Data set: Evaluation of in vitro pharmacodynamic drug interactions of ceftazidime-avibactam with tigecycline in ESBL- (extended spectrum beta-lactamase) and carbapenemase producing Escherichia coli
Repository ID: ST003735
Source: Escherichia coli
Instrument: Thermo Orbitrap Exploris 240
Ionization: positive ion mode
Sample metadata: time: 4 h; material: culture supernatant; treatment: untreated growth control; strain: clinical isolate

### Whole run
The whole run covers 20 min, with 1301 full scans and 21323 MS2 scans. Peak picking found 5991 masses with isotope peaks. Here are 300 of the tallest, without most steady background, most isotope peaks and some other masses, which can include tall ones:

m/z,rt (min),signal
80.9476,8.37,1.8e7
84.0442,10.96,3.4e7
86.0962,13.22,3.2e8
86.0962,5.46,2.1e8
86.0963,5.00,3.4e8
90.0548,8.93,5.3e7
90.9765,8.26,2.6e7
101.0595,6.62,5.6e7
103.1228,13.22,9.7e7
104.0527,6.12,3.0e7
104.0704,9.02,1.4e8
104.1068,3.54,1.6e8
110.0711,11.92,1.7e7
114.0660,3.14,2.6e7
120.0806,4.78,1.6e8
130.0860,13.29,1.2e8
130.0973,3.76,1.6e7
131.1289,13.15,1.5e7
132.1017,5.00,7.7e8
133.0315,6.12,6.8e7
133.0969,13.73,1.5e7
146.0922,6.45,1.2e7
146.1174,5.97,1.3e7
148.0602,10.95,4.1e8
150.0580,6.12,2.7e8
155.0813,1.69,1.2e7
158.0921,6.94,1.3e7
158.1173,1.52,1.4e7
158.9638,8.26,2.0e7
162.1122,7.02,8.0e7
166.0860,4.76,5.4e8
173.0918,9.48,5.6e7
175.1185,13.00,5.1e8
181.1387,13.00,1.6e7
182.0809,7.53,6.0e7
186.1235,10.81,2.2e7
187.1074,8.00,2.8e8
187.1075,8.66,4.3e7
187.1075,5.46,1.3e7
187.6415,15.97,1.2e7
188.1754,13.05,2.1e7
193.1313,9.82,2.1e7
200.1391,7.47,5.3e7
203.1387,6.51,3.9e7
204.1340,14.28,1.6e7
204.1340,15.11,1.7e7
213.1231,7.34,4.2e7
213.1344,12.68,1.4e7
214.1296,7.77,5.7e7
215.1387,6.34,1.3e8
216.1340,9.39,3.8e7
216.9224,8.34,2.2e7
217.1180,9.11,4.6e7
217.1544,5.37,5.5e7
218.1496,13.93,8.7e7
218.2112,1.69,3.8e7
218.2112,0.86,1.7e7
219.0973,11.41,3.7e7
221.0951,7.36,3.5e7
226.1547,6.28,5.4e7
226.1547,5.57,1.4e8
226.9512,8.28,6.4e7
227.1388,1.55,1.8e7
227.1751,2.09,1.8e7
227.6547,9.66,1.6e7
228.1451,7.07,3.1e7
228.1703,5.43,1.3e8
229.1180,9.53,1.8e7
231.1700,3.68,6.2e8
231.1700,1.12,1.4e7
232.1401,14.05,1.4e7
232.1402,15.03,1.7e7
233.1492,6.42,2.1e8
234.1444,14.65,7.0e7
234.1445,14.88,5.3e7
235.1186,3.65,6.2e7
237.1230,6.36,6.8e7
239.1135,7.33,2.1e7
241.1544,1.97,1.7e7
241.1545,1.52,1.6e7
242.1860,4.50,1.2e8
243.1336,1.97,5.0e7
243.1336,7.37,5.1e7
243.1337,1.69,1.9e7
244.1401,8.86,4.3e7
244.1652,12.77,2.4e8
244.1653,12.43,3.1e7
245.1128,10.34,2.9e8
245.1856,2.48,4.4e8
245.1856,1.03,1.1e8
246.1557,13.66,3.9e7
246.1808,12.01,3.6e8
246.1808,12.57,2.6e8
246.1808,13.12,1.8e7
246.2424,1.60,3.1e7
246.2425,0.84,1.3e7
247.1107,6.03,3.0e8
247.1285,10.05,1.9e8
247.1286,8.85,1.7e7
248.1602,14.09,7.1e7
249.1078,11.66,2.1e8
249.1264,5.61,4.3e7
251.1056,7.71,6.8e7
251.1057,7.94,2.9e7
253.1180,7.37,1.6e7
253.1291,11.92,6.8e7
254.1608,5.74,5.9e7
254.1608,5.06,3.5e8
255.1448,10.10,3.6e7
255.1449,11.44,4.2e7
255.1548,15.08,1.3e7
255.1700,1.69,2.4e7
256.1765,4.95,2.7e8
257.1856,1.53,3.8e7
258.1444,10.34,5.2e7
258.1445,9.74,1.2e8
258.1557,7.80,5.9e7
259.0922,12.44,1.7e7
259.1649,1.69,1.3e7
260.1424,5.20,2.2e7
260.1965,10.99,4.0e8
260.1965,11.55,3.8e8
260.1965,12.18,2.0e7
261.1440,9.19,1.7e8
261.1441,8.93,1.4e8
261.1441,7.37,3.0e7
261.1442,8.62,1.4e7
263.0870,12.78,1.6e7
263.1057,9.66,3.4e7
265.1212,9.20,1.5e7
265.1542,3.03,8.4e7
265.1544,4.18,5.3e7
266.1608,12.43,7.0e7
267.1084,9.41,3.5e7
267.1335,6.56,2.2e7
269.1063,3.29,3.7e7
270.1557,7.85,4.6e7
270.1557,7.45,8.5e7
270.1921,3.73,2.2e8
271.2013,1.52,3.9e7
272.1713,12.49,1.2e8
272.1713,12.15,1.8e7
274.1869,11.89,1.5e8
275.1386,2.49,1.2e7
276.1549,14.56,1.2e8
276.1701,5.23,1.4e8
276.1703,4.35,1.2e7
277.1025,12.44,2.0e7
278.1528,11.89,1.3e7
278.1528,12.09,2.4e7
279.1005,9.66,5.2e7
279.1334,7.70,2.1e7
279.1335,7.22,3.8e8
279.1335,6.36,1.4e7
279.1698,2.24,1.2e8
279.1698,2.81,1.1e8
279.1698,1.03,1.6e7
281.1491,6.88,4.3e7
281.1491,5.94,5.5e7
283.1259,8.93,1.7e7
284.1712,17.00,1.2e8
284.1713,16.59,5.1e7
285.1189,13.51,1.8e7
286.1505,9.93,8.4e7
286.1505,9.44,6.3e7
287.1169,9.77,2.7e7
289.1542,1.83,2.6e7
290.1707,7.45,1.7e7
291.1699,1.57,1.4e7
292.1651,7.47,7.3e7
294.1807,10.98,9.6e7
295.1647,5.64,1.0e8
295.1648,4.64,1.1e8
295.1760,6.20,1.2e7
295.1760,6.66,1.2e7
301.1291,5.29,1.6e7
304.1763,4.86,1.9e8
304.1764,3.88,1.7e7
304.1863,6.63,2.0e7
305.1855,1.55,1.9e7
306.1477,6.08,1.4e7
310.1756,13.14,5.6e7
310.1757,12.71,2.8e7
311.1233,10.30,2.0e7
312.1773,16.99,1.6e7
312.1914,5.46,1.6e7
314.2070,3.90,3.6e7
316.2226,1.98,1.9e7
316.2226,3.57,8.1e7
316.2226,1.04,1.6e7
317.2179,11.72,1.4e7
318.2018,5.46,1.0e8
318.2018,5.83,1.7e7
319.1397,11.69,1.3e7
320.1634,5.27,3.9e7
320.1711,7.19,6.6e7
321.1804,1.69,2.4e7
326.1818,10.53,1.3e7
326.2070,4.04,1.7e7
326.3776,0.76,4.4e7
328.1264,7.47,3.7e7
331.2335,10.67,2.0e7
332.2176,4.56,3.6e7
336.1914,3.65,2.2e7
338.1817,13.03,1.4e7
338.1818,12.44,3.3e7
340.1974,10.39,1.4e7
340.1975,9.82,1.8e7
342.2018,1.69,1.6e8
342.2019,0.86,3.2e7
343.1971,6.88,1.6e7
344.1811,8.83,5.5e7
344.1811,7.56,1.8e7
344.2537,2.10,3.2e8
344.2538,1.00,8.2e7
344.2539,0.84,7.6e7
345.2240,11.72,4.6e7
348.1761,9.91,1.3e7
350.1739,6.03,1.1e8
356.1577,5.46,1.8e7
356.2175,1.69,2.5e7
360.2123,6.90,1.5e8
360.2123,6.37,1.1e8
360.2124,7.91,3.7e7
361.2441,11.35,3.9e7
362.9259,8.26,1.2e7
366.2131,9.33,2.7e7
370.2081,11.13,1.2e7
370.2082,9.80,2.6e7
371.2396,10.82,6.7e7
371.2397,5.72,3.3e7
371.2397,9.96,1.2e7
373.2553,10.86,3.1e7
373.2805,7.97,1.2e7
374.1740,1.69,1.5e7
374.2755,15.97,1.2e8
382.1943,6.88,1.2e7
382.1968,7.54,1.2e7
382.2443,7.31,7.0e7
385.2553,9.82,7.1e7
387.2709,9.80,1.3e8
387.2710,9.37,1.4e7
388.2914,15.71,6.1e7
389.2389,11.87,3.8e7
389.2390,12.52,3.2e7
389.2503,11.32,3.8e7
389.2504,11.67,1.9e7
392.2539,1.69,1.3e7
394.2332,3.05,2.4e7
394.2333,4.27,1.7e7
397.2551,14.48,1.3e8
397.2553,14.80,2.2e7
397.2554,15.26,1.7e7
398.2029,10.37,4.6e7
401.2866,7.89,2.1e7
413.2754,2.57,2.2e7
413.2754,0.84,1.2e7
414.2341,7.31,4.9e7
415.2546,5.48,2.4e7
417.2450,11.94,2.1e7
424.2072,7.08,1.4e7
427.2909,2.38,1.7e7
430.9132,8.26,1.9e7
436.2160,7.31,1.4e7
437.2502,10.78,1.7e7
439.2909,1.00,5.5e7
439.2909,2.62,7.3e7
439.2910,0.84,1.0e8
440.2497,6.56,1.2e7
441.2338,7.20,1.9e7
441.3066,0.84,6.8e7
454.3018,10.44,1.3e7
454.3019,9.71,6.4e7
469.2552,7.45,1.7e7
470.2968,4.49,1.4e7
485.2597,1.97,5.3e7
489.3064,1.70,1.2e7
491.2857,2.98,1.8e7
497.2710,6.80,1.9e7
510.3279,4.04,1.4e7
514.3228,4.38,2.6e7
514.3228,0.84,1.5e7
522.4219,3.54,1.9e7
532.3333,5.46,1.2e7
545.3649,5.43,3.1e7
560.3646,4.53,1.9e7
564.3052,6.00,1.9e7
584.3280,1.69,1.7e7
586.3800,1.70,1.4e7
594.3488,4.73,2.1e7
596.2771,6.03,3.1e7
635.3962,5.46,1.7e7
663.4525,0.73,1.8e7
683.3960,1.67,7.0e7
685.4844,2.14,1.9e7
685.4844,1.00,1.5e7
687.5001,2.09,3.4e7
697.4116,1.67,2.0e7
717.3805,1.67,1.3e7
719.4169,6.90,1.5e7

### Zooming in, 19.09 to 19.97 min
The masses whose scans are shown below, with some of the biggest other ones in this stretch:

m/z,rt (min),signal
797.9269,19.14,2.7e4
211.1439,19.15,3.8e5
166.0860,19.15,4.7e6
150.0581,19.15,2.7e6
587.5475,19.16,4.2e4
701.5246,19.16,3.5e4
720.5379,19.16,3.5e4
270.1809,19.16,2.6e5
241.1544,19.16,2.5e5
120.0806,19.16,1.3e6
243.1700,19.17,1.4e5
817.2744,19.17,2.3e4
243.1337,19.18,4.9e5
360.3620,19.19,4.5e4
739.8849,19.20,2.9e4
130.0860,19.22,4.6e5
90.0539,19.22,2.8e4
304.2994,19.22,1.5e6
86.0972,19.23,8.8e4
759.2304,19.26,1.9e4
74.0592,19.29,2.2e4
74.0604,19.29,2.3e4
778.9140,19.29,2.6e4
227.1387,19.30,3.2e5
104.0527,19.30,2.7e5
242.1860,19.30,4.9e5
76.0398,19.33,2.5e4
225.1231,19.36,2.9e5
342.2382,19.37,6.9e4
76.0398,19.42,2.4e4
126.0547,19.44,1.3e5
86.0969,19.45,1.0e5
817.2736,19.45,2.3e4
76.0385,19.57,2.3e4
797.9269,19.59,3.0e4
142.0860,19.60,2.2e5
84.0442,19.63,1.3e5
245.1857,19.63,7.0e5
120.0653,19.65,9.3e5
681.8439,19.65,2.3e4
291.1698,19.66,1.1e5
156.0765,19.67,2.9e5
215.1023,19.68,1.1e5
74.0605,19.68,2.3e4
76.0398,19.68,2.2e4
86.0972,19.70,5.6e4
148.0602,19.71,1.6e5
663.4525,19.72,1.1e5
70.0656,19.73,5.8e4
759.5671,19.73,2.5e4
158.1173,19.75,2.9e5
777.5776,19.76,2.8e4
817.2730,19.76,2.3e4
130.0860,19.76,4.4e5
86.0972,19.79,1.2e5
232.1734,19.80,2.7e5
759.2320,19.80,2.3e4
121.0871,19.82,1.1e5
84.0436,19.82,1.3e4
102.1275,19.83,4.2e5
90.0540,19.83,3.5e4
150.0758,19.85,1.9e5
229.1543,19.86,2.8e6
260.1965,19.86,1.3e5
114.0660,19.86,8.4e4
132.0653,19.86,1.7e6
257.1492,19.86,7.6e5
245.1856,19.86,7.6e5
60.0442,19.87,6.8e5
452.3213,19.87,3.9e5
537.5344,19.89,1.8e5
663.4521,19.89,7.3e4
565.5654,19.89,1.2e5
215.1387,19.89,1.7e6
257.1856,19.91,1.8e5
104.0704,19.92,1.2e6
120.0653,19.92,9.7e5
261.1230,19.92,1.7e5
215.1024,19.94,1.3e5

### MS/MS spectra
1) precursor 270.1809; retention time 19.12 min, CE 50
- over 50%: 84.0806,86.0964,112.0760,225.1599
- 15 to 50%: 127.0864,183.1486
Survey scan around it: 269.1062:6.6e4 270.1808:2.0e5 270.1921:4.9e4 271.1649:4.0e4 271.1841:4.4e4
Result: Best ion formula, uncertain: C13H24N3O3+. Confidence 0.55.
Peaks: 84.0806 C5H10N+; 86.0964 C5H12N+; 112.0760 C6H10NO+; 127.0864 C6H11N2O+; 183.1486 C10H19N2O+ (C3H5NO2 lost); 225.1599 C12H21N2O2+ (CH3NO lost)

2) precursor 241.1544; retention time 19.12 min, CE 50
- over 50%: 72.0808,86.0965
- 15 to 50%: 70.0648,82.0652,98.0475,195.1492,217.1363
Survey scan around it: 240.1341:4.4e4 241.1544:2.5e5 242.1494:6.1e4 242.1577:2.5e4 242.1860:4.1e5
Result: Ion formula C12H21N2O3+; adduct and structure open. Confidence 1.00. Class: Carboxylic acids and derivatives.
Peaks: 70.0648 C4H8N+; 72.0808 C4H10N+; 82.0652 C5H8N+; 86.0965 C5H12N+; 195.1492 C11H19N2O+ (CH2O2 lost)

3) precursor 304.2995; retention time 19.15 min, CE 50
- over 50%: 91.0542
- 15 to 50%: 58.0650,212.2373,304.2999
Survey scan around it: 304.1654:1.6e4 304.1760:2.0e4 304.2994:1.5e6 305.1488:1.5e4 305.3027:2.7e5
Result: Ion formula C21H38N+; adduct and structure open. Confidence 1.00. Class: Benzene and substituted derivatives.
Peaks: 58.0650 C3H8N+; 91.0542 C7H7+; 212.2373 C14H30N+ (C7H8 lost); 304.2999 precursor

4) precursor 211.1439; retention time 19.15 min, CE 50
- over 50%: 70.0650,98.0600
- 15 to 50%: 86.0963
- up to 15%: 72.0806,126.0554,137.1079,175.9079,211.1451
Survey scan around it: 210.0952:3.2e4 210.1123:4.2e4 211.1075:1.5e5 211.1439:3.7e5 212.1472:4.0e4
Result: Ion formula C11H19N2O2+; adduct and structure open. Confidence 1.00. Class: Carboxylic acids and derivatives.
Peaks: 70.0650 C4H8N+; 72.0806 C4H10N+; 86.0963 C5H12N+; 98.0600 C5H8NO+; 126.0554 C6H8NO2+ (C5H11N lost); 137.1079 C8H13N2+ (C3H6O2 lost); 211.1451 precursor

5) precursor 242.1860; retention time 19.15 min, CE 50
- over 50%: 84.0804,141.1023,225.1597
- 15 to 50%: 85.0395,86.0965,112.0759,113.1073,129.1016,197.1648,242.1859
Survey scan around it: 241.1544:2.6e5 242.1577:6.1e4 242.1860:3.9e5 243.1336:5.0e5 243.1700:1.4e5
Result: Ion formula C12H24N3O2+; adduct and structure open. Confidence 0.96.
Peaks: 84.0804 C5H10N+; 85.0395 C3H5N2O+; 86.0965 C5H12N+; 112.0759 C6H10NO+; 113.1073 C6H13N2+; 129.1016 C6H13N2O+; 141.1023 C7H13N2O+; 197.1648 C11H21N2O+ (CH3NO lost); 225.1597 C12H21N2O2+ (NH3 lost); 242.1859 precursor

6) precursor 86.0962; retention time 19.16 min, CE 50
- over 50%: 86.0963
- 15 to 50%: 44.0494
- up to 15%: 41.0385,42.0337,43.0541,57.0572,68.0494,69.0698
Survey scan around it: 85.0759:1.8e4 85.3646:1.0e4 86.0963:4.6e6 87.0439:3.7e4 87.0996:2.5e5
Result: Ion formula C5H12N+; adduct and structure open. May be an in-source fragment. Confidence 1.00.
Peaks: 41.0385 C3H5+ (C2H7N lost); 42.0337 C2H4N+ (C3H8 lost); 43.0541 C3H7+ (C2H5N lost); 44.0494 C2H6N+ (C3H6 lost); 69.0698 C5H9+ (NH3 lost); 86.0963 precursor

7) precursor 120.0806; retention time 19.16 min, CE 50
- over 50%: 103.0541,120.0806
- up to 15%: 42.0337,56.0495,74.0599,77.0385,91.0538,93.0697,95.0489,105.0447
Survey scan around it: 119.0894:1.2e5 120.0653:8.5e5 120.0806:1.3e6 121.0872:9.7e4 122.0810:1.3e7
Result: Ion formula C8H10N+; adduct and structure open. May be an in-source fragment. Confidence 1.00.
Peaks: 56.0495 C3H6N+ (C5H4 lost); 77.0385 C6H5+ (C2H5N lost); 91.0538 C7H7+ (CH3N lost); 93.0697 C7H9+ (HCN lost); 103.0541 C8H7+ (NH3 lost); 120.0806 precursor

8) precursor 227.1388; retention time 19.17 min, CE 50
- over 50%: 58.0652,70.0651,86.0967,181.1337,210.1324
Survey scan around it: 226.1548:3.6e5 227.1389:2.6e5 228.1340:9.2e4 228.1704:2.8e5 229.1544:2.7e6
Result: Likely formula C11H18N2O3 ([M+H]+, ion C11H19N2O3+). Confidence 0.75.
Peaks: 58.0652 C3H8N+; 70.0651 C4H8N+; 86.0967 C5H12N+; 181.1337 C10H17N2O+ (CH2O2 lost)

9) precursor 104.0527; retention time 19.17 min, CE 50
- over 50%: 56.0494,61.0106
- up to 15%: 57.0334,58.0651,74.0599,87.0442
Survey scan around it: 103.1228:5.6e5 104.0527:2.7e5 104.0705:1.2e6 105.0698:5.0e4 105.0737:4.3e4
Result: Likely formula C4H9NS ([M+H]+, ion C4H10NS+). Confidence 0.94.
Peaks: 56.0494 C3H6N+ (CH4S lost); 58.0651 C3H8N+ (CH2S lost); 61.0106 C2H5S+ (C2H5N lost)
Possible structures for C4H9NS [M+H]+ (probability): 0.17 CSCCC=N (in silico); 0.10 1-(methylsulfanylmethyl)aziridine, CSCN1CC1; 0.05 N-(methylsulfanylmethyl)ethenamine, C=CNCSC; 0.68 something else

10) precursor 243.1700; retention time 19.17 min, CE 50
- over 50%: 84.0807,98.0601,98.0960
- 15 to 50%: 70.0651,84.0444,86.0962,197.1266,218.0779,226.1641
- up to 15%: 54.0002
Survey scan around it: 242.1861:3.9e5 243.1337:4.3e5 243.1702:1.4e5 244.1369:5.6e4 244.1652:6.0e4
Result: Ion formula C12H23N2O3+; adduct and structure open. Confidence 0.96.
Peaks: 70.0651 C4H8N+; 84.0444 C4H6NO+; 84.0807 C5H10N+; 86.0962 C5H12N+; 98.0601 C5H8NO+; 98.0960 C6H12N+

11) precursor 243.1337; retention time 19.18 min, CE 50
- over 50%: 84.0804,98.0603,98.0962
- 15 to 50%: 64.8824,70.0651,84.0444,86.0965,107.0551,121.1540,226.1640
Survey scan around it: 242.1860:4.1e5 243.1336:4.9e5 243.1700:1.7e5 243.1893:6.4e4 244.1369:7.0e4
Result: Ion formula C11H19N2O4+; adduct and structure open. Confidence 0.99.
Peaks: 70.0651 C4H8N+; 84.0444 C4H6NO+; 84.0804 C5H10N+; 86.0965 C5H12N+; 98.0603 C5H8NO+; 98.0962 C6H12N+

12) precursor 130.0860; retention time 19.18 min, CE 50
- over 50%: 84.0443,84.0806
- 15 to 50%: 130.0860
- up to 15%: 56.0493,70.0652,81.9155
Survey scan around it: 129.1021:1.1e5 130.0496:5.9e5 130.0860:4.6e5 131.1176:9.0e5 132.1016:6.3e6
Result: Ion formula C6H12NO2+; adduct and structure open. Confidence 1.00. Class: Carboxylic acids and derivatives. May be an in-source fragment.
Peaks: 56.0493 C3H6N+ (C3H6O2 lost); 84.0443 C4H6NO+ (C2H6O lost); 84.0806 C5H10N+ (CH2O2 lost); 130.0860 precursor

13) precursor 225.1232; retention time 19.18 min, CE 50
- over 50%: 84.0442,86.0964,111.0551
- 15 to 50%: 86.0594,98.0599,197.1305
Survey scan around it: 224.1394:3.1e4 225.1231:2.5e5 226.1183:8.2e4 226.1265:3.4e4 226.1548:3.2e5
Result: Ion formula C11H17N2O3+; adduct and structure open. Confidence 1.00.
Peaks: 84.0442 C4H6NO+; 86.0594 C4H8NO+; 86.0964 C5H12N+; 98.0599 C5H8NO+; 111.0551 C5H7N2O+

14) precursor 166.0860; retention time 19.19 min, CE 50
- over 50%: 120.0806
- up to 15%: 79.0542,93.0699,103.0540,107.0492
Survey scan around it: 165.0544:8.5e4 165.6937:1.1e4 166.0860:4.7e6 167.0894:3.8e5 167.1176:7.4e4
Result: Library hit: Phenylalanine; C9H11NO2; [M+H]+; NC(Cc1ccccc1)C(=O)O. (Organic acids and derivatives > Carboxylic acids and derivatives).
Peaks: 79.0542 C6H7+ (C3H5NO2 lost); 93.0699 C7H9+ (C2H3NO2 lost); 103.0540 C8H7+ (CH5NO2 lost); 107.0492 C7H7O+ (C2H5NO lost); 120.0806 C8H10N+ (CH2O2 lost)

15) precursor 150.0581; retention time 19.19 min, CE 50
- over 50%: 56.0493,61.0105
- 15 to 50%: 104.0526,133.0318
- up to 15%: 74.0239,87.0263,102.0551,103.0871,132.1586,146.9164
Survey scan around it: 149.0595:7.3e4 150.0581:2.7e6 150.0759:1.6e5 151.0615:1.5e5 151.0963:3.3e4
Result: [M+H]+ of Methionine (C5H11NO2S); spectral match. CSCCC(N)C(=O)O. Class: Organic acids and derivatives / Carboxylic acids and derivatives.
Peaks: 56.0493 C3H6N+ (C2H6O2S lost); 61.0105 C2H5S+ (C3H7NO2 lost); 74.0239 C2H4NO2+ (C3H8S lost); 87.0263 C4H7S+ (CH5NO2 lost); 102.0551 C4H8NO2+ (CH4S lost); 104.0526 C4H10NS+ (CH2O2 lost); 133.0318 C5H9O2S+ (NH3 lost)

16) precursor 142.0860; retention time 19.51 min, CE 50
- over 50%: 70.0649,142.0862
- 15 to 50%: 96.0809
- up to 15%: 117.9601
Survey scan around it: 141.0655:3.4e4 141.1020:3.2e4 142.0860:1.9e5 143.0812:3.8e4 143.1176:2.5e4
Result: Ion formula C7H12NO2+; adduct and structure open. Confidence 1.00.
Peaks: 70.0649 C4H8N+ (C3H4O2 lost); 96.0809 C6H10N+ (CH2O2 lost); 142.0862 precursor

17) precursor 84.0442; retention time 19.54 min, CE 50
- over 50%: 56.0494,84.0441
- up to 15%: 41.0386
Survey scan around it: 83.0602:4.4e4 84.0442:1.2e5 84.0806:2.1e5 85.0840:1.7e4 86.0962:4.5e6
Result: Ion formula C4H6NO+; adduct and structure open. May be an in-source fragment. Confidence 1.00.
Peaks: 41.0386 C3H5+ (HNCO lost); 56.0494 C3H6N+ (CO lost); 84.0441 precursor

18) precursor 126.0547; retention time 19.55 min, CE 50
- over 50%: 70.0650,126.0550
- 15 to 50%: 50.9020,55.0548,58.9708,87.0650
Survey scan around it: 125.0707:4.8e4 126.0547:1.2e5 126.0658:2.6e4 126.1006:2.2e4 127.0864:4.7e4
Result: Ion formula C6H8NO2+; adduct and structure open. Confidence 0.96.
Peaks: 55.0548 C4H7+ (C2HNO2 lost); 70.0650 C4H8N+ (C2O2 lost); 126.0550 precursor
Possible structures for C6H7NO2 [M+H]+ (probability): 0.07 6-methyl-3-azabicyclo[3.1.0]hexane-2,4-dione, CC1C2C(=O)NC(=O)C12; 0.03 cyano 1-methylcyclopropane-1-carboxylate, CC1(C(=O)OC#N)CC1; 0.90 something else

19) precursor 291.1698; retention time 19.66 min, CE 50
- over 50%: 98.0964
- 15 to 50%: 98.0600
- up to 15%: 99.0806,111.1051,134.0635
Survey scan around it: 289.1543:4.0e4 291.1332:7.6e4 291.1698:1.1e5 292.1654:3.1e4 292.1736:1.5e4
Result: Likely formula C16H22N2O3 ([M+H]+, ion C16H23N2O3+). Confidence 0.84.
Peaks: 98.0600 C5H8NO+; 98.0964 C6H12N+; 99.0806 C6H11O+
Possible structures for C16H22N2O3 [M+H]+ (probability): 0.41 ethyl piperidinoacetylaminobenzoate, CCOC(=O)c1ccc(NC(=O)CN2CCCCC2)cc1; 0.59 something else

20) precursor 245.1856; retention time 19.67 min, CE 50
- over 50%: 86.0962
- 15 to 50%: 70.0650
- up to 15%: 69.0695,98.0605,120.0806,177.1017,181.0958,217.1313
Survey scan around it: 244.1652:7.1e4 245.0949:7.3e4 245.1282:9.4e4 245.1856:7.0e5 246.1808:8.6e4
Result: [M+H]+ of C12H24N2O3; a weak lead is H-Leu-Ile-OH, CCC(C)C(NC(=O)C(N)CC(C)C)C(=O)O or something close to it. Confidence 0.57. Class: Carboxylic acids and derivatives.
Peaks: 69.0695 C5H9+; 70.0650 C4H8N+; 86.0962 C5H12N+; 98.0605 C5H8NO+; 120.0806 C8H10N+

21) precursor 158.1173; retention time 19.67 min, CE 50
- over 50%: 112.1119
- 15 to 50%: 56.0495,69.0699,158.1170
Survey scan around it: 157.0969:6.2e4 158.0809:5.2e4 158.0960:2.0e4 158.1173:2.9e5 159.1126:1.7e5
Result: Likely formula C8H15NO2 ([M+H]+, ion C8H16NO2+). Confidence 0.77. Class: Carboxylic acids and derivatives.
Peaks: 56.0495 C3H6N+; 69.0699 C5H9+ (C3H7NO2 lost); 112.1119 C7H14N+ (CH2O2 lost); 158.1170 precursor
Possible structures for C8H15NO2 [M+H]+ (probability): 0.07 2-(3-methylpyrrolidin-1-yl)propanoic acid, CC1CCN(C(C)C(=O)O)C1; 0.03 2,4,5-trimethylpyrrolidine-2-carboxylic acid, CC1CC(C)(C(=O)O)NC1C; 0.03 2-piperidin-1-ylpropanoic acid, CC(C(=O)O)N1CCCCC1; 0.87 something else

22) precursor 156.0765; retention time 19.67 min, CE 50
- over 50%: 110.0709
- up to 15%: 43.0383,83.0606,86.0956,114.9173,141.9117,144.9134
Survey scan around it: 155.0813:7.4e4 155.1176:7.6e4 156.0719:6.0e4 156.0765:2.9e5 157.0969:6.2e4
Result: [M+H]+ of C6H9N3O2, probably histidine, NC(Cc1c[nH]cn1)C(=O)O. Confidence 0.72. Class: Carboxylic acids and derivatives. This scan alone may not settle the call.
Peaks: 83.0606 C4H7N2+ (C2H3NO2 lost); 110.0709 C5H8N3+ histidine immonium
Possible structures for C6H9N3O2 [M+H]+ (probability): 0.72 histidine, NC(Cc1c[nH]cn1)C(=O)O; 0.28 something else

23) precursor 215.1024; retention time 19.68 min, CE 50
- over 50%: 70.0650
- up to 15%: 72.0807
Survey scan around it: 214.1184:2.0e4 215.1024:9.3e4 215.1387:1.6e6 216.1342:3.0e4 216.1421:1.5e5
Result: Likely formula C9H14N2O4 ([M+H]+, ion C9H15N2O4+). Confidence 0.88. Class: Carboxylic acids and derivatives. The spectrum may be mixed.
Peaks: 70.0650 C4H8N+

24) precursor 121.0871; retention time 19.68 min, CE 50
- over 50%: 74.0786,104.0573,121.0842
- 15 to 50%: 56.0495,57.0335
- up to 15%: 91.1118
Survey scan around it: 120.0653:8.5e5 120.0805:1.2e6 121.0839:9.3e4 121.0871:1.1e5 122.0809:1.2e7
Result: By mass alone: 56.0495 C3H6N+. The spectrum may be mixed.

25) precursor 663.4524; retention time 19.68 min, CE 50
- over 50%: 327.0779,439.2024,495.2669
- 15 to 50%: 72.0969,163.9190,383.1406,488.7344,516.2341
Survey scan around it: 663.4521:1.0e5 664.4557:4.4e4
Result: Ion formula C42H64O4P+; adduct and structure open.

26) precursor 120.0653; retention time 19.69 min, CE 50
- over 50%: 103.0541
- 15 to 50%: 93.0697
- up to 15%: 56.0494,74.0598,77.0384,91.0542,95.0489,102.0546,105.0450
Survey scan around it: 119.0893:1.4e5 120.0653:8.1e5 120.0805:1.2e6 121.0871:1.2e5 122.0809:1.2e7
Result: Ion formula C4H10NO3+; adduct and structure open. The spectrum may be mixed.

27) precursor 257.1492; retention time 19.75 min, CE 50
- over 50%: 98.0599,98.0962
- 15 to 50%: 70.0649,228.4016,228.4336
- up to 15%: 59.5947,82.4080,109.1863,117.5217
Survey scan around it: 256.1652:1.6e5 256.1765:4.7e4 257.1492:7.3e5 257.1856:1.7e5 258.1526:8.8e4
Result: Ion formula C12H21N2O4+; adduct and structure open. Confidence 0.90.
Peaks: 70.0649 C4H8N+; 98.0599 C5H8NO+; 98.0962 C6H12N+

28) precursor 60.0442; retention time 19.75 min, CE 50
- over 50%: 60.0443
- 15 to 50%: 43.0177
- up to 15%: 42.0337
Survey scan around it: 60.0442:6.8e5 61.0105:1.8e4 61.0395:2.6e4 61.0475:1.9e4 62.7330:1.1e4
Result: Likely formula C2H5NO ([M+H]+, ion C2H6NO+). Confidence 0.99.
Peaks: 42.0337 C2H4N+ (H2O lost); 43.0177 C2H3O+ (NH3 lost); 60.0443 precursor
Possible structures for C2H5NO [M+H]+ (probability): 0.22 Acetamide, CC(N)=O; 0.78 something else

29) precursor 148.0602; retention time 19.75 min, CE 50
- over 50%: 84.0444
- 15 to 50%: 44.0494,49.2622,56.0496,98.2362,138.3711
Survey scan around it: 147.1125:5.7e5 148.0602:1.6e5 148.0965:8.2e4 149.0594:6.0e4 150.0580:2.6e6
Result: Likely formula C5H9NO4 ([M+H]+, ion C5H10NO4+). Confidence 0.83. Class: Carboxylic acids and derivatives. The spectrum may be mixed.
Peaks: 44.0494 C2H6N+; 56.0496 C3H6N+ (C2H4O4 lost); 84.0444 C4H6NO+ (CH2O2 + H2O lost)
Possible structures for C5H9NO4 [M+H]+ (probability): 0.37 glutamic acid, NC(CCC(=O)O)C(=O)O; 0.63 something else

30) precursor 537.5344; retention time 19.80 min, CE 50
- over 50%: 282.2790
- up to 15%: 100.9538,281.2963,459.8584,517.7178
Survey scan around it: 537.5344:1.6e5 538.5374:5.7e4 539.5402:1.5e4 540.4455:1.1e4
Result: [M+H]+ of C34H68N2O2; a weak lead is N-[2-(hexadecanoylamino)ethyl]hexadecanamide, CCCCCCCCCCCCCCCC(=O)NCCNC(=O)CCCCCCCCCCCCCCC or something close to it. Confidence 0.52. Class: Fatty Acyls.
Peaks: 282.2790 C18H36NO+

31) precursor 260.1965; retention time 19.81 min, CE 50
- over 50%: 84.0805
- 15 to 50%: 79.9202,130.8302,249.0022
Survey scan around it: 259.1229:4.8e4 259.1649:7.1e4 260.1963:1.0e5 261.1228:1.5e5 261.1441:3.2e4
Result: Best ion formula, uncertain: C12H26N3O3+. Confidence 0.52.
Peaks: 84.0805 C5H10N+

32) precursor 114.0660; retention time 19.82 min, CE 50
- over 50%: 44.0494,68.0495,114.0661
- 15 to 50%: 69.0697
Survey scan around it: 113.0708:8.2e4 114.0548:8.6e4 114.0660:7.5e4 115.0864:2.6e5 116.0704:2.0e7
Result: Likely formula C4H7N3O ([M+H]+, ion C4H8N3O+). The spectrum may be mixed.

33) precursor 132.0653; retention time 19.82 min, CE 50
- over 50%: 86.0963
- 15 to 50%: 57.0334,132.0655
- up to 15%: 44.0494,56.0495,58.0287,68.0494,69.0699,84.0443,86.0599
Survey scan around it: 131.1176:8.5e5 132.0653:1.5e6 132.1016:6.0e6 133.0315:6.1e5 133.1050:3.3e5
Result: Ion formula C5H10NO3+; adduct and structure open. Much of the strong signal is not assigned to this ion. The spectrum may be mixed.

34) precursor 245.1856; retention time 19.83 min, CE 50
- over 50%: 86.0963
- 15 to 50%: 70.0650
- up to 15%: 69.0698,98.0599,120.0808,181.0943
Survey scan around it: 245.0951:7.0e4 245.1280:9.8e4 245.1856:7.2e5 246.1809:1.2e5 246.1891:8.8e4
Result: [M+H]+ of C12H24N2O3; a weak lead is H-Leu-Ile-OH, CCC(C)C(NC(=O)C(N)CC(C)C)C(=O)O or something close to it. Confidence 0.58. Class: Carboxylic acids and derivatives.
Peaks: 69.0698 C5H9+; 70.0650 C4H8N+; 86.0963 C5H12N+; 98.0599 C5H8NO+; 120.0808 C8H10N+

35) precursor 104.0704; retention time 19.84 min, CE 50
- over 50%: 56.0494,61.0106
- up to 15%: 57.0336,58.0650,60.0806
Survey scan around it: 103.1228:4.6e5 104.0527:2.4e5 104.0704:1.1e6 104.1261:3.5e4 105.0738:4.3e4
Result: Likely formula C4H9NO2 ([M+H]+, ion C4H10NO2+). Confidence 0.86.
Peaks: 56.0494 C3H6N+ (CH4O2 lost); 57.0336 C3H5O+ (CH5NO lost); 58.0650 C3H8N+ (CH2O2 lost); 60.0806 C3H10N+ (CO2 lost)
Possible structures for C4H9NO2 [M+H]+ (probability): 0.11 (3-aminooxetan-3-yl)methanol, NC1(CO)COC1; 0.89 something else

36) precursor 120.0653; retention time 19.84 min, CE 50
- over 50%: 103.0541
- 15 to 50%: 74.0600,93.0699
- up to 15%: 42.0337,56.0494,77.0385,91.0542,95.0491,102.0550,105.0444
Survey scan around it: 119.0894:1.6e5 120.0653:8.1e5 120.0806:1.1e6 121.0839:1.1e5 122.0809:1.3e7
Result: Ion formula C4H10NO3+; adduct and structure open. The spectrum may be mixed.

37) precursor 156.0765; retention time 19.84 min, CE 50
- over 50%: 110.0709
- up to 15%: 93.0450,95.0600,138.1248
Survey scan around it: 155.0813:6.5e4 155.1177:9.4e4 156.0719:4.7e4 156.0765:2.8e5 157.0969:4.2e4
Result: Likely formula C6H9N3O2 ([M+H]+, ion C6H10N3O2+). Confidence 0.83.
Peaks: 93.0450 C5H5N2+ (CH5NO2 lost); 95.0600 C5H7N2+ (CH3NO2 lost); 110.0709 C5H8N3+ (CH2O2 lost)
Possible structures for C6H9N3O2 [M+H]+ (probability): 0.42 histidine, NC(Cc1c[nH]cn1)C(=O)O; 0.04 3-Imidazolyl-alanine, NC(Cc1ncc[nH]1)C(=O)O; 0.54 something else

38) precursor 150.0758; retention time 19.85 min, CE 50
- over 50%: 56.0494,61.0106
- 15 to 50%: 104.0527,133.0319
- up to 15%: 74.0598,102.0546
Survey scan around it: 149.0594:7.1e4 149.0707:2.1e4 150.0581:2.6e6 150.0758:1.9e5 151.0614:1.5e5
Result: Likely formula C5H11NO4 ([M+H]+, ion C5H12NO4+). Much of the strong signal is not assigned to this ion. The spectrum may be mixed.

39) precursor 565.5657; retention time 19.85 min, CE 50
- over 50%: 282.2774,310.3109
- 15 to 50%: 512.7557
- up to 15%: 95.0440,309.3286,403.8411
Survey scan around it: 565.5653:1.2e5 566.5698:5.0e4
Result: Likely formula C36H72N2O2 ([M+H]+, ion C36H73N2O2+).

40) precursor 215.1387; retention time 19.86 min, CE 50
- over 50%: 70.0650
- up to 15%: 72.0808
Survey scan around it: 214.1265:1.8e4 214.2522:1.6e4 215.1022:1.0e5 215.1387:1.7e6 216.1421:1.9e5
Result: Likely H-Pro-Val-OH, CC(C)C(NC(=O)C1CCCN1)C(=O)O or a close isomer (C10H18N2O3, [M+H]+). Confidence 0.78. Class: Carboxylic acids and derivatives.
Peaks: 70.0650 C4H8N+

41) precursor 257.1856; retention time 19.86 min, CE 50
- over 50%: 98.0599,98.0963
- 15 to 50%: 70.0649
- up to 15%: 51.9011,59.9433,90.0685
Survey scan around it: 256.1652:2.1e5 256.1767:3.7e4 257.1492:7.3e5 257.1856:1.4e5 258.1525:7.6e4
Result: Best ion formula, uncertain: C13H25N2O3+. Confidence 0.83. The spectrum may be mixed.
Peaks: 70.0649 C4H8N+; 98.0599 C5H8NO+; 98.0963 C6H12N+

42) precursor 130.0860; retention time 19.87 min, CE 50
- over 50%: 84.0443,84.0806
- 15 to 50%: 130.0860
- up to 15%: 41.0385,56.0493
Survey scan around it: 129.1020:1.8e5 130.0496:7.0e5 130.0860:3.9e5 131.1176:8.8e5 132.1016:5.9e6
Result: Tentatively Pipecolic acid, O=C(O)C1CCCCN1 (C6H11NO2, [M+H]+). Confidence 0.70. Class: Carboxylic acids and derivatives. The spectrum may be mixed.
Peaks: 41.0385 C3H5+ (C3H7NO2 lost); 56.0493 C3H6N+ (C3H6O2 lost); 84.0443 C4H6NO+ (C2H6O lost); 84.0806 C5H10N+ (CH2O2 lost); 130.0860 precursor
Possible structures for C6H11NO2 [M+H]+ (probability): 0.70 Pipecolic acid, O=C(O)C1CCCCN1; 0.30 something else

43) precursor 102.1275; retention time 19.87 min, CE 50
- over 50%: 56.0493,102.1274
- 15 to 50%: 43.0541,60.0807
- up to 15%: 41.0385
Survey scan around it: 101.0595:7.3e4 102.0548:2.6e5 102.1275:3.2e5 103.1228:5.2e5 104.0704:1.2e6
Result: Likely formula C6H15N ([M+H]+, ion C6H16N+).

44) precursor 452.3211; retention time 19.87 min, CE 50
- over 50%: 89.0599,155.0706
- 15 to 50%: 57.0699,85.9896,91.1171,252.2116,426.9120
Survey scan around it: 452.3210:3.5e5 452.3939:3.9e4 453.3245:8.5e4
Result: Tentatively Bis[2-(2-butoxyethoxy)ethyl] hexandioate, CCCCOCCOCCOC(=O)CCCCC(=O)OCCOCCOCCCC (C22H42O8, [M+NH4]+). This scan alone may not settle the call. Confidence 0.62.
Peaks: 57.0699 C4H9+; 89.0599 C4H9O2+; 155.0706 C8H11O3+
Possible structures for C22H42O8 [M+NH4]+ (probability): 0.62 Bis[2-(2-butoxyethoxy)ethyl] hexandioate, CCCCOCCOCCOC(=O)CCCCC(=O)OCCOCCOCCCC; 0.11 CCCCCCCCCCCC(=O)OCC(O)C1OCC(OCCO)C1OCCO; 0.27 something else

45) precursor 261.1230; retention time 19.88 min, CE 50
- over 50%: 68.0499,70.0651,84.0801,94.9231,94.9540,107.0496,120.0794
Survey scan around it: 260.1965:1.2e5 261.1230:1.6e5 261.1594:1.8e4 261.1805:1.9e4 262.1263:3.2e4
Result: Best ion formula, uncertain: C14H17N2O3+. Confidence 0.71.
Peaks: 68.0499 C4H6N+; 70.0651 C4H8N+; 84.0801 C5H10N+; 107.0496 C7H7O+
Possible structures for C14H16N2O3 [M+H]+ (probability): 0.08 cyclo(tyrosyl-prolyl), O=C1NC(Cc2ccc(O)cc2)C(=O)N2CCCC12; 0.05 2-(2-aminopent-4-ynoylamino)-3-phenylpropanoic acid, C#CCC(N)C(=O)NC(Cc1ccccc1)C(=O)O (in silico); 0.87 something else

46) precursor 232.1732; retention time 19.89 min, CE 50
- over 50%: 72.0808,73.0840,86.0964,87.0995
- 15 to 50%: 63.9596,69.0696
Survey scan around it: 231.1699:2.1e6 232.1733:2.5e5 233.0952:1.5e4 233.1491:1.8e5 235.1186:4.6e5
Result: [M+H]+ of C11H22N2O3; a weak lead is ValylIsoleucine, CCC(C)C(NC(=O)C(N)C(C)C)C(=O)O or something close to it. Confidence 0.51. Class: Carboxylic acids and derivatives. What was isolated is the M+1 isotope of that ion.

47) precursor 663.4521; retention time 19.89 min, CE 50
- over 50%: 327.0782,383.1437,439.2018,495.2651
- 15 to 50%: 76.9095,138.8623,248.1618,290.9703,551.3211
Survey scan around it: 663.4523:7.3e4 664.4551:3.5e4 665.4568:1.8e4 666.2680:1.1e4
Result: [M+H]+ of C42H63O4P; a weak lead is Tris(2,4-di-tert-butylphenyl)phosphate, CC(C)(C)c1ccc(OP(=O)(Oc2ccc(C(C)(C)C)cc2C(C)(C)C)Oc2ccc(C(C)(C)C)cc2C(C)(C)C)c(C(C)(C)C)c1 or something close to it. This scan alone may not settle the call. Confidence 0.52.
Peaks: 327.0782 C18H16O4P+; 439.2018 C26H32O4P+; 495.2651 C30H40O4P+
Possible structures for C42H63O4P [M+H]+ (probability): 0.24 Tris(2,4-di-tert-butylphenyl)phosphate, CC(C)(C)c1ccc(OP(=O)(Oc2ccc(C(C)(C)C)cc2C(C)(C)C)Oc2ccc(C(C)(C)C)cc2C(C)(C)C)c(C(C)(C)C)c1; 0.76 something else

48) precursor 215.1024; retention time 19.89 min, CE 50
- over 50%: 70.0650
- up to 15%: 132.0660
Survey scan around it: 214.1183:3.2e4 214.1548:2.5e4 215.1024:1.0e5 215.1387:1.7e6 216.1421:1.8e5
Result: Likely formula C9H14N2O4 ([M+H]+, ion C9H15N2O4+). Confidence 0.88. Class: Carboxylic acids and derivatives. The spectrum may be mixed.
Peaks: 70.0650 C4H8N+

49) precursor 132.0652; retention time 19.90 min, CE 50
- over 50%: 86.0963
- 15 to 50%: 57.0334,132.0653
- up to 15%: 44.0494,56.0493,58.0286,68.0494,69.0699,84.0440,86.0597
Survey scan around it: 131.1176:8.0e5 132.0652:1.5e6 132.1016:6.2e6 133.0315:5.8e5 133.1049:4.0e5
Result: Ion formula C5H10NO3+; adduct and structure open. Much of the strong signal is not assigned to this ion. The spectrum may be mixed.

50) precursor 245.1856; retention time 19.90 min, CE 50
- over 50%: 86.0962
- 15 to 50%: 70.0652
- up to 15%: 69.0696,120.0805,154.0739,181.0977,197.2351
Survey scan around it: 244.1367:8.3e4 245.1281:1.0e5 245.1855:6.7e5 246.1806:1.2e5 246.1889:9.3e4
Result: [M+H]+ of C12H24N2O3; a weak lead is H-Leu-Ile-OH, CCC(C)C(NC(=O)C(N)CC(C)C)C(=O)O or something close to it. Confidence 0.57. Class: Carboxylic acids and derivatives.
Peaks: 69.0696 C5H9+; 70.0652 C4H8N+; 86.0962 C5H12N+; 120.0805 C8H10N+

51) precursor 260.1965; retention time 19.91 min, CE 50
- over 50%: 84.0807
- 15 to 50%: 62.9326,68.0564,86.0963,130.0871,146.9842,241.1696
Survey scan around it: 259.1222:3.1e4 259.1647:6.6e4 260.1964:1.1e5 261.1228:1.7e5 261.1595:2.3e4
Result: Likely formula C12H25N3O3 ([M+H]+, ion C12H26N3O3+). Confidence 0.91. Class: Carboxylic acids and derivatives. This scan alone may not settle the call.
Peaks: 84.0807 C5H10N+; 86.0963 C5H12N+; 130.0871 C6H12NO2+

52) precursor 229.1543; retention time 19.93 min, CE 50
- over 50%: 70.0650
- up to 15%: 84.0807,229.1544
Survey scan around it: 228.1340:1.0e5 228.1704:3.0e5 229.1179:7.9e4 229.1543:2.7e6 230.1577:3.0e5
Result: Ion formula C11H21N2O3+; adduct and structure open. Confidence 0.95.
Peaks: 70.0650 C4H8N+; 229.1544 precursor
Possible structures for C11H20N2O3 [M+H]+ (probability): 0.15 Pro-ile, CCC(C)C(NC(=O)C1CCCN1)C(=O)O; 0.85 something else

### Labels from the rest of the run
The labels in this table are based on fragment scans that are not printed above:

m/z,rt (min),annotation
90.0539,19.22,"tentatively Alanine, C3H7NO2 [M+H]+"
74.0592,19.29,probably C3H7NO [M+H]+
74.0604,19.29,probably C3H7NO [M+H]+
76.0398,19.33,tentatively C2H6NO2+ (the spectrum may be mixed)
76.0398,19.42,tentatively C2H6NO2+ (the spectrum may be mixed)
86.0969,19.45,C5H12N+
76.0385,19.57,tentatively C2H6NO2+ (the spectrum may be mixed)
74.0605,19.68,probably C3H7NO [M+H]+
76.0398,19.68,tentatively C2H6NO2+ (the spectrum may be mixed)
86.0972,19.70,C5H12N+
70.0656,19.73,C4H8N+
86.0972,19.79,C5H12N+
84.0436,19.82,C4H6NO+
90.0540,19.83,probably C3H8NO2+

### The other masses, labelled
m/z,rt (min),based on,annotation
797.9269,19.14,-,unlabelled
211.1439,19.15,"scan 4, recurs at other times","C11H19N2O2+ (perhaps background, or a peak's tail)"
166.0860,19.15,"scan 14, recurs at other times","putatively Phenylalanine, C9H11NO2 [M+H]+ (perhaps background, or a peak's tail)"
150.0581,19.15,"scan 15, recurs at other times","putatively Methionine, C5H11NO2S [M+H]+ (perhaps background, or a peak's tail)"
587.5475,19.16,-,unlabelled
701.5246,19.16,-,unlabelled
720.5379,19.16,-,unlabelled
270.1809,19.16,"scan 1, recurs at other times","tentatively C13H24N3O3+ (perhaps background, or a peak's tail)"
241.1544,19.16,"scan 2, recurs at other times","C12H21N2O3+ (perhaps background, or a peak's tail)"
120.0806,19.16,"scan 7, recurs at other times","C8H10N+ (perhaps background, or a peak's tail)"
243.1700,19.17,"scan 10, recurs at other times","C12H23N2O3+ (perhaps background, or a peak's tail)"
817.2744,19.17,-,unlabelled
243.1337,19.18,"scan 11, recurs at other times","C11H19N2O4+ (perhaps background, or a peak's tail)"
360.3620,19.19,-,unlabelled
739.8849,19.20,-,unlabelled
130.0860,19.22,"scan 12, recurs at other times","C6H12NO2+ (perhaps background, or a peak's tail)"
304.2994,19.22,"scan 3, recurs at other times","C21H38N+ (perhaps background, or a peak's tail)"
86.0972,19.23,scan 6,C5H12N+
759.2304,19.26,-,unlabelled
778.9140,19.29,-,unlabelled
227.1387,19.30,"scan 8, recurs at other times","probably C11H18N2O3 [M+H]+ (perhaps background, or a peak's tail)"
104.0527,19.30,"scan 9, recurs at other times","probably C4H9NS [M+H]+ (perhaps background, or a peak's tail)"
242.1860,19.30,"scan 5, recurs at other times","C12H24N3O2+ (perhaps background, or a peak's tail)"
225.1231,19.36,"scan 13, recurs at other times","C11H17N2O3+ (perhaps background, or a peak's tail)"
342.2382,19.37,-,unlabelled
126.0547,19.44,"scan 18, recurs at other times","C6H8NO2+ (perhaps background, or a peak's tail)"
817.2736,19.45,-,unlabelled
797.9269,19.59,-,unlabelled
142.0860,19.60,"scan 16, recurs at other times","C7H12NO2+ (perhaps background, or a peak's tail)"
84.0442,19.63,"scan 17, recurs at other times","C4H6NO+ (perhaps background, or a peak's tail)"
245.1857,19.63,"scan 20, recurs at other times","tentatively H-Leu-Ile-OH or an isomer, C12H24N2O3 [M+H]+ (perhaps background, or a peak's tail)"
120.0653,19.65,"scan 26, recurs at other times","probably C4H10NO3+ (the spectrum may be mixed) (perhaps background, or a peak's tail)"
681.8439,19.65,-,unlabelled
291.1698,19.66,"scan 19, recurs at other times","probably C16H22N2O3 [M+H]+ (perhaps background, or a peak's tail)"
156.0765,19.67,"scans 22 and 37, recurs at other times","likely histidine, C6H9N3O2 [M+H]+ (perhaps background, or a peak's tail)"
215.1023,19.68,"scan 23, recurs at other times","probably C9H14N2O4 [M+H]+ (the spectrum may be mixed) (perhaps background, or a peak's tail)"
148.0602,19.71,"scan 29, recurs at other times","probably C5H9NO4 [M+H]+ (the spectrum may be mixed) (perhaps background, or a peak's tail)"
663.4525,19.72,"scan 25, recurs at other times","probably C42H64O4P+ (perhaps background, or a peak's tail)"
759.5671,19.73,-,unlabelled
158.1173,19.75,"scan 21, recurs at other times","probably C8H15NO2 [M+H]+ (perhaps background, or a peak's tail)"
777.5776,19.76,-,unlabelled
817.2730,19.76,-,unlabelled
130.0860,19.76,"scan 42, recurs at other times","tentatively Pipecolic acid, C6H11NO2 [M+H]+ (the spectrum may be mixed) (perhaps background, or a peak's tail)"
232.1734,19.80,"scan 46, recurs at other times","perhaps an isotope peak of C11H23N2O3+ (perhaps background, or a peak's tail)"
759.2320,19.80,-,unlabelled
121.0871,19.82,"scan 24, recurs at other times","unlabelled (perhaps background, or a peak's tail)"
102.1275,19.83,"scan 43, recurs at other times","probably C6H15N [M+H]+ (perhaps background, or a peak's tail)"
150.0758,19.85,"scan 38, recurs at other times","probably C5H11NO4 [M+H]+ (the spectrum may be mixed) (perhaps background, or a peak's tail)"
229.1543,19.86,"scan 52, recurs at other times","C11H21N2O3+ (perhaps background, or a peak's tail)"
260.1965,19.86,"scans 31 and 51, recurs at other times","probably C12H25N3O3 [M+H]+ (perhaps background, or a peak's tail)"
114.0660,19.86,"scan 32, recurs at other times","probably C4H7N3O [M+H]+ (the spectrum may be mixed) (perhaps background, or a peak's tail)"
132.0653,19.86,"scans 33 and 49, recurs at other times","probably C5H10NO3+ (the spectrum may be mixed) (perhaps background, or a peak's tail)"
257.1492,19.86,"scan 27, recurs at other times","C12H21N2O4+ (perhaps background, or a peak's tail)"
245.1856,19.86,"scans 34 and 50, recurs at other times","tentatively H-Leu-Ile-OH or an isomer, C12H24N2O3 [M+H]+ (perhaps background, or a peak's tail)"
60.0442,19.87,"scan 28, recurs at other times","probably C2H5NO [M+H]+ (perhaps background, or a peak's tail)"
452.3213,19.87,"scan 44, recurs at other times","tentatively Bis[2-(2-butoxyethoxy)ethyl] hexandioate, C22H42O8 [M+NH4]+, usually a lab contaminant (perhaps background, or a peak's tail)"
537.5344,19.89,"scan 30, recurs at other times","tentatively N-[2-(hexadecanoylamino)ethyl]hexadecanamide or an isomer, C34H68N2O2 [M+H]+, usually a lab contaminant (perhaps background, or a peak's tail)"
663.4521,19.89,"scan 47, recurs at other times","tentatively Tris(2,4-di-tert-butylphenyl)phosphate or an isomer, C42H63O4P [M+H]+, usually a lab contaminant (perhaps background, or a peak's tail)"
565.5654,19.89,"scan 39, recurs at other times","probably C36H72N2O2 [M+H]+ (perhaps background, or a peak's tail)"
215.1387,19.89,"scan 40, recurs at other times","likely H-Pro-Val-OH or an isomer, C10H18N2O3 [M+H]+ (perhaps background, or a peak's tail)"
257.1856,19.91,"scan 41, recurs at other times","tentatively C13H25N2O3+ (the spectrum may be mixed) (perhaps background, or a peak's tail)"
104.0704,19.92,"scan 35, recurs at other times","probably C4H9NO2 [M+H]+ (perhaps background, or a peak's tail)"
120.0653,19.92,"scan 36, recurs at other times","probably C4H10NO3+ (the spectrum may be mixed) (perhaps background, or a peak's tail)"
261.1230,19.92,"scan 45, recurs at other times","tentatively C14H17N2O3+ (perhaps background, or a peak's tail)"
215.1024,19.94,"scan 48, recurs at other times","probably C9H14N2O4 [M+H]+ (the spectrum may be mixed) (perhaps background, or a peak's tail)"